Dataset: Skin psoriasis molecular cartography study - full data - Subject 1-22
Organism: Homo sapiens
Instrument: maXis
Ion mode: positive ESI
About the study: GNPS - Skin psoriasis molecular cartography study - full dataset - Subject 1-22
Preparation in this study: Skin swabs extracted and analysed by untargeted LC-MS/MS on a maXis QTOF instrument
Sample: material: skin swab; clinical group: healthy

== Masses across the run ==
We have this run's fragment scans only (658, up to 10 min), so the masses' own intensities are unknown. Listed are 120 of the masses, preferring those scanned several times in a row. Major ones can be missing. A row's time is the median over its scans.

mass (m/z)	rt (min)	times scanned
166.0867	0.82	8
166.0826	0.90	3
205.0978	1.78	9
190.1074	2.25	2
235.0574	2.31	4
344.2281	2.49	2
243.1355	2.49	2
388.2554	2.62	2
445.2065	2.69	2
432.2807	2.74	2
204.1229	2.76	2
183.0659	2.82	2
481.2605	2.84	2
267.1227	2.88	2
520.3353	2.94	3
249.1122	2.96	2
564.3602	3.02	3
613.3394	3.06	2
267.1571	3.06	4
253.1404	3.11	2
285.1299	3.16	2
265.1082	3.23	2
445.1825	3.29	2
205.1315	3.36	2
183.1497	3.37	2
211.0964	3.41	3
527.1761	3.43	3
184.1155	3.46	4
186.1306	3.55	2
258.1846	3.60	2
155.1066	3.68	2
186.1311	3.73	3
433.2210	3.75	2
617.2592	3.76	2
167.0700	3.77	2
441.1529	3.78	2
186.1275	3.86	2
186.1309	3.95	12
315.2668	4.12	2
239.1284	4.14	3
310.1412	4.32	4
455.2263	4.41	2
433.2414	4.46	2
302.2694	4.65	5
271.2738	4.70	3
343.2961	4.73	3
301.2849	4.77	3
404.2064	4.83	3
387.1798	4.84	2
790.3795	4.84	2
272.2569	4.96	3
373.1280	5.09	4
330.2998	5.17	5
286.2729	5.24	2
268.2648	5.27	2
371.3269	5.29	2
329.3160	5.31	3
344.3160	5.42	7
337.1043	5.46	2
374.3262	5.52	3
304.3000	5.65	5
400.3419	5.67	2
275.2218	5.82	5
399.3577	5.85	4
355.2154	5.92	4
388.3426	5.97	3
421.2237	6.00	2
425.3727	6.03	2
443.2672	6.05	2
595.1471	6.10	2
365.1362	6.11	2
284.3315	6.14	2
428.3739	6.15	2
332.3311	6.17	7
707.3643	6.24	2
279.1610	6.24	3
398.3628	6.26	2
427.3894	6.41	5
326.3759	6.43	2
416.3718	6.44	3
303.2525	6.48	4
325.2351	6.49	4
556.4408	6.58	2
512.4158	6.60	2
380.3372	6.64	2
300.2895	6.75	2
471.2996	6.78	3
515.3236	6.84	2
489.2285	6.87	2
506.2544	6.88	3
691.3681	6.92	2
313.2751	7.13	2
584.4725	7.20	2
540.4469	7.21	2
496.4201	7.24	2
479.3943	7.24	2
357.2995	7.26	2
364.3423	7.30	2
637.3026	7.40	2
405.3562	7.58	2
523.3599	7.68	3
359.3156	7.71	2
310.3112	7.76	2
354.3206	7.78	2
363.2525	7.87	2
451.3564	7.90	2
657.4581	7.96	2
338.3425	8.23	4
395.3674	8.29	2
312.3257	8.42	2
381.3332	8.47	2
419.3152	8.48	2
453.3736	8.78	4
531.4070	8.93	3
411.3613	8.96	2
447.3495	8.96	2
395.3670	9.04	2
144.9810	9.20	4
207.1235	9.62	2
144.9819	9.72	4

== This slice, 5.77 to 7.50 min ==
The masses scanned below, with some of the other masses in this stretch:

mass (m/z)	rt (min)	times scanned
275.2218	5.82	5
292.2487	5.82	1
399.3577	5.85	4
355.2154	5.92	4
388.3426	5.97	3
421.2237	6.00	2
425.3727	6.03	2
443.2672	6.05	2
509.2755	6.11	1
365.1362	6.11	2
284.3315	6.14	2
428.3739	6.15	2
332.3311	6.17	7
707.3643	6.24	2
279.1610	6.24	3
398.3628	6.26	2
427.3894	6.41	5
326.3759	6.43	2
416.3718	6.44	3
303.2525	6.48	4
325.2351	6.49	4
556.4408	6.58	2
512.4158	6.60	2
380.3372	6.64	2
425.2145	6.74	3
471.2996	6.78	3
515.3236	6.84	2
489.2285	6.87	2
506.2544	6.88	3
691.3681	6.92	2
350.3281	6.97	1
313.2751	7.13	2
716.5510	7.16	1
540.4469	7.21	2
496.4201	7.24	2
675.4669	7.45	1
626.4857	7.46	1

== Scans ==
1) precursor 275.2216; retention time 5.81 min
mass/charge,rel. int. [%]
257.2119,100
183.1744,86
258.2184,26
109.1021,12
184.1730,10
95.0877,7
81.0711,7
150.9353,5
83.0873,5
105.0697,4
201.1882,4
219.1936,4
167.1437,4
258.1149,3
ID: [M+H]+ of MG 12:0, C15H30O4.
Annotated peaks: 105.0697 C8H9+; 109.1021 C8H13+; 183.1744 C12H23O+ (loss of C3H8O3); 219.1936 C12H27O3+ (loss of C3H4O); 257.2119 C15H29O3+ (loss of H2O)

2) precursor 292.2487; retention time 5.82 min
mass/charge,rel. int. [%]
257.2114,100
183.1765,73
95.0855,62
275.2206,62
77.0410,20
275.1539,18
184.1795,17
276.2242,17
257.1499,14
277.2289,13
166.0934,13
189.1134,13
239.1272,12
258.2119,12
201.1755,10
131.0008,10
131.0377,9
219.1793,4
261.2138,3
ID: Elutes with scan 1, and the two masses fit one molecule, C15H30O4, as [M+H]+ there and [M+NH4]+ here. A weak lead: MG 12:0, C15H30O4, [M+NH4]+.

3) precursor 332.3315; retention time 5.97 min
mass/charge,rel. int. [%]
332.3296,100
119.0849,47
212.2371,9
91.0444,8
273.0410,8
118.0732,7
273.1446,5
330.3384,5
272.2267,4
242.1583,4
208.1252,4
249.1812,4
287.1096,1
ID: Composition C23H42N+; not identified further. Likely class: Benzene and substituted derivatives.
Annotated peaks: 119.0849 C9H11+; 212.2371 C14H30N+; 332.3296 precursor

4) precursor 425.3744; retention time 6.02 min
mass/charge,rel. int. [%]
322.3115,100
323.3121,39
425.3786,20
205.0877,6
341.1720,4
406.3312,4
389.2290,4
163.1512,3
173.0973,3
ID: Tentatively CCCCCCCCC=CCCCCCCCC(=O)NCCC[N+](C)(C)CC(=O)[O-] or a related isomer (C25H48N2O3, [M+H]+). This scan alone may not settle the call.
Annotated peaks: 322.3115 C21H40NO+

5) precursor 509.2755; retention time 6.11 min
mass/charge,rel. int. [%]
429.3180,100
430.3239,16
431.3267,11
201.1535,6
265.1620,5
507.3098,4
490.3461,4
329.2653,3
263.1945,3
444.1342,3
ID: Tentatively C12-alkyl-5-ethoxy-sulfate, CCCCCCCCCCCCOCCOCCOCCOCCOCCOS(=O)(=O)O or a related isomer (C22H46O9S, [M+Na]+). Likely class: Organic sulfuric acids and derivatives. This scan alone may not settle the call.
Annotated peaks: 265.1620 C16H25OS+; 429.3180 C22H46NaO6+ (loss of SO3)

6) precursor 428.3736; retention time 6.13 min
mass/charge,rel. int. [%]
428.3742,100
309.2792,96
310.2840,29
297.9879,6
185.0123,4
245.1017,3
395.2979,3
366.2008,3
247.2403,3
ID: Composition C25H50NO4+; not identified further.
Annotated peaks: 309.2792 C20H37O2+; 428.3742 precursor

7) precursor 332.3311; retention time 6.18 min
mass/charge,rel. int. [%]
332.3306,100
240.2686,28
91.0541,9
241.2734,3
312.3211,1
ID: [M]+ of C23H42N: Benzyl-dimethyl-tetradecylammonium, CCCCCCCCCCCCCC[N+](C)(C)Cc1ccccc1, or an isomer much like it. Likely class: Benzene and substituted derivatives.
Annotated peaks: 91.0541 C7H7+; 240.2686 C16H34N+ (loss of C7H8); 332.3306 precursor

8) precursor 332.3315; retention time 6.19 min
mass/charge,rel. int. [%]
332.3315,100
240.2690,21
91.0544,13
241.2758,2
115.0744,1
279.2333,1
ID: [M]+ of C23H42N: Benzyl-dimethyl-tetradecylammonium, CCCCCCCCCCCCCC[N+](C)(C)Cc1ccccc1, or an isomer much like it. Likely class: Benzene and substituted derivatives.
Annotated peaks: 91.0544 C7H7+; 240.2690 C16H34N+ (loss of C7H8); 332.3315 precursor

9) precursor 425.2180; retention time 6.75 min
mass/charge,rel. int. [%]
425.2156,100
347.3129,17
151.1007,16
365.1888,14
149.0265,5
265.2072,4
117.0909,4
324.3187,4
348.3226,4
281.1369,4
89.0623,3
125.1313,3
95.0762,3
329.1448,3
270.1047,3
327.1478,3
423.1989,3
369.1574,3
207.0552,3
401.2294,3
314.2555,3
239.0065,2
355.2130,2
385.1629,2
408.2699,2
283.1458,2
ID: Mass differences fit C4H8 to 369.1574. Small ions: 125.1313 C9H17+.

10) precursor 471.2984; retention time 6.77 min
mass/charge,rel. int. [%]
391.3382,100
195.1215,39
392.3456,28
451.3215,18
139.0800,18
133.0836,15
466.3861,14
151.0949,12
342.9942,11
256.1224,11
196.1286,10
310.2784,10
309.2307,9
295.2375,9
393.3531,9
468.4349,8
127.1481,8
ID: Tentative composition C22H47O8S+. This scan alone may not settle the call.

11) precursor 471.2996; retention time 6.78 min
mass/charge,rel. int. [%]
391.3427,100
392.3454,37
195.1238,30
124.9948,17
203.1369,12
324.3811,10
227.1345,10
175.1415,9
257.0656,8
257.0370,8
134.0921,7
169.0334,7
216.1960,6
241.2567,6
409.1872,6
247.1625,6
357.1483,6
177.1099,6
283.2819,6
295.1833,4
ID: Tentative composition C22H47O8S+. This scan alone may not settle the call.
Structure candidates for C22H46O8S [M+H]+, most likely first: CCCCCCCCCCCCCCOCCOCCOCCOCCOS(=O)(=O)O, p=0.27; CCCCCCCCCCCCOCCOCCOCCOCC(CC)OS(=O)(=O)O, p=0.09; CCCCCCCCCCOCCCOCCCOCCCOCCCOS(=O)(=O)O, p=0.04; other, p=0.60
Annotated peaks: 169.0334 C4H9O7+; 195.1238 C8H19O5+; 391.3427 C22H47O5+ (loss of SO3)

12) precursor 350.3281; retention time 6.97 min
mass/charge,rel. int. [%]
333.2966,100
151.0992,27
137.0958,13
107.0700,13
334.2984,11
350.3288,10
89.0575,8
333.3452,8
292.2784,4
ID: Tentative composition C19H44NO4+. This scan alone may not settle the call.

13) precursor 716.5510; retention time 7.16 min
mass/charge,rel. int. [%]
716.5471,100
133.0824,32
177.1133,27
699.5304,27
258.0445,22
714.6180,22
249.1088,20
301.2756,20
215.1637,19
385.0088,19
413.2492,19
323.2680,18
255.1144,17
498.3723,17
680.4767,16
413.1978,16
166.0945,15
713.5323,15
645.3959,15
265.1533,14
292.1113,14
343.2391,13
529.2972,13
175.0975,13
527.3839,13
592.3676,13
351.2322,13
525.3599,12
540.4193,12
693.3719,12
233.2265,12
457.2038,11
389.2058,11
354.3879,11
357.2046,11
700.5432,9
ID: Tentative composition C36H78NO12+. This scan alone may not settle the call.

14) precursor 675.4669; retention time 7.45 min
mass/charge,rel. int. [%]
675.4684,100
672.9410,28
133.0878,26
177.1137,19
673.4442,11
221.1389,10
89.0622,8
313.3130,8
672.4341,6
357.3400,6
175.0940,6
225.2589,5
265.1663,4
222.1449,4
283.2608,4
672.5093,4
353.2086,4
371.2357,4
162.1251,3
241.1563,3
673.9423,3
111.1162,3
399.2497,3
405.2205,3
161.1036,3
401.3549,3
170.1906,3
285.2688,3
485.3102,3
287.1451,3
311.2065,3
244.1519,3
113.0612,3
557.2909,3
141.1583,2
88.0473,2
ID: Tentative composition C36H67O11+.

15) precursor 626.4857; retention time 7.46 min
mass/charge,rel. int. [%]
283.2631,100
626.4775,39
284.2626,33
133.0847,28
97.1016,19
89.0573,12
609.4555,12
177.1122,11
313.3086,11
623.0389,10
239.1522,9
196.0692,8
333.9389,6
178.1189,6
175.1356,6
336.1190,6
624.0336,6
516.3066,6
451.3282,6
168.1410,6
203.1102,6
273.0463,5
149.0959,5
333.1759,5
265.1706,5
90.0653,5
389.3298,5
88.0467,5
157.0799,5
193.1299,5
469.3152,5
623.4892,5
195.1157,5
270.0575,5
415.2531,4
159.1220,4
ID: Tentatively CCCCCCCCCCCCCCCC(=O)OCCOCCOCCOCCOCCOCCOCCOCCO or a related isomer (C32H64O10, [M+NH4]+). This scan alone may not settle the call.
Annotated peaks: 97.1016 C7H13+; 133.0847 C6H13O3+; 149.0959 C10H13O+; 177.1122 C8H17O4+; 195.1157 C15H15+; 283.2631 C18H35O2+; 313.3086 C20H41O2+; 415.2531 C18H39O10+; 451.3282 C23H47O8+; 609.4555 C32H65O10+ (loss of NH3); 626.4775 precursor

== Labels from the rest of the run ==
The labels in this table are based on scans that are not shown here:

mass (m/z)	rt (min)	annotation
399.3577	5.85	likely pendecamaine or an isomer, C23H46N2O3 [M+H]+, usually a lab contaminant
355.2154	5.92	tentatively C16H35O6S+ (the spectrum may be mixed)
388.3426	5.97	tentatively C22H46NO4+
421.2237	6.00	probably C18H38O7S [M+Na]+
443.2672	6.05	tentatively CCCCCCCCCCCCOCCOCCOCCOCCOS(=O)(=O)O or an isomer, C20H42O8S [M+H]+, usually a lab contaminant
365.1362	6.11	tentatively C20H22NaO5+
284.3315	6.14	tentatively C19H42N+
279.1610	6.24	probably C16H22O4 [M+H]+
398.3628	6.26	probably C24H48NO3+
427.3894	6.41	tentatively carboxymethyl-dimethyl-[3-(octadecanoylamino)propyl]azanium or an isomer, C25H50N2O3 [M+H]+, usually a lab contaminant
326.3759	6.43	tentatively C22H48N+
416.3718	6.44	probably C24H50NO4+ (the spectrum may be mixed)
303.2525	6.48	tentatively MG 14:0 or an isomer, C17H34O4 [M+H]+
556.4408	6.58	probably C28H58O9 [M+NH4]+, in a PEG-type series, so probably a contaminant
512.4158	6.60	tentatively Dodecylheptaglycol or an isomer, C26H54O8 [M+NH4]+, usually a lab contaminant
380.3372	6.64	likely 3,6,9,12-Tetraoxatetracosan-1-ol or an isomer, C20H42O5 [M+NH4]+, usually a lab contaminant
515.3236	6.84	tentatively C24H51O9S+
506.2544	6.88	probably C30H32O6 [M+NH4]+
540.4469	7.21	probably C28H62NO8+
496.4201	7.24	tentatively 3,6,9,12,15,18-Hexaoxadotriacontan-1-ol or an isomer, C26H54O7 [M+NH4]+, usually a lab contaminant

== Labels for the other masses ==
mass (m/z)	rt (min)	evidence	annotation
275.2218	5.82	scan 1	MG 12:0, C15H30O4 [M+H]+
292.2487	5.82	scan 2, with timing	probably [M+NH4]+ of the molecule that gives 275.2218 (MG 12:0)
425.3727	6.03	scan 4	tentatively CCCCCCCCC=CCCCCCCCC(=O)NCCC[N+](C)(C)CC(=O)[O-] or an isomer, C25H48N2O3 [M+H]+, usually a lab contaminant
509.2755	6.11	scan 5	tentatively C12-alkyl-5-ethoxy-sulfate or an isomer, C22H46O9S [M+Na]+, usually a lab contaminant
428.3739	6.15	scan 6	C25H50NO4+
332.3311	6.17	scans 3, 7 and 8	Benzyl-dimethyl-tetradecylammonium or an isomer, C23H42N [M]+, usually a lab contaminant
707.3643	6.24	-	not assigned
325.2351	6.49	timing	probably [M+Na]+ of the molecule that gives 303.2525 (tentatively MG 14:0 or an isomer)
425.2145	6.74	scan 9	not assigned
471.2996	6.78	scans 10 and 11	tentatively C22H47O8S+
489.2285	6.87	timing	probably [M+H]+ of the molecule that gives 506.2544 (C30H32O6)
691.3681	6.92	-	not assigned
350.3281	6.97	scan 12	tentatively C19H44NO4+
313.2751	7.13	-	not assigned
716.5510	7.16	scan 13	tentatively C36H78NO12+
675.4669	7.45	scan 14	tentatively C36H67O11+
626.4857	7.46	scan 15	tentatively CCCCCCCCCCCCCCCC(=O)OCCOCCOCCOCCOCCOCCOCCOCCO or an isomer, C32H64O10 [M+NH4]+, usually a lab contaminant

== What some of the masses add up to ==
- At 5.82 min, 2 masses probably come from one molecule, MG 12:0 (C15H30O4): 275.2218 [M+H]+ and 292.2487 [M+NH4]+.
- At 6.48 min, 2 masses probably come from one molecule, tentatively MG 14:0 or an isomer (C17H34O4): 303.2525 [M+H]+ and 325.2351 [M+Na]+.
- At 6.88 min, 2 masses probably come from one molecule, C30H32O6: 506.2544 [M+NH4]+ and 489.2285 [M+H]+.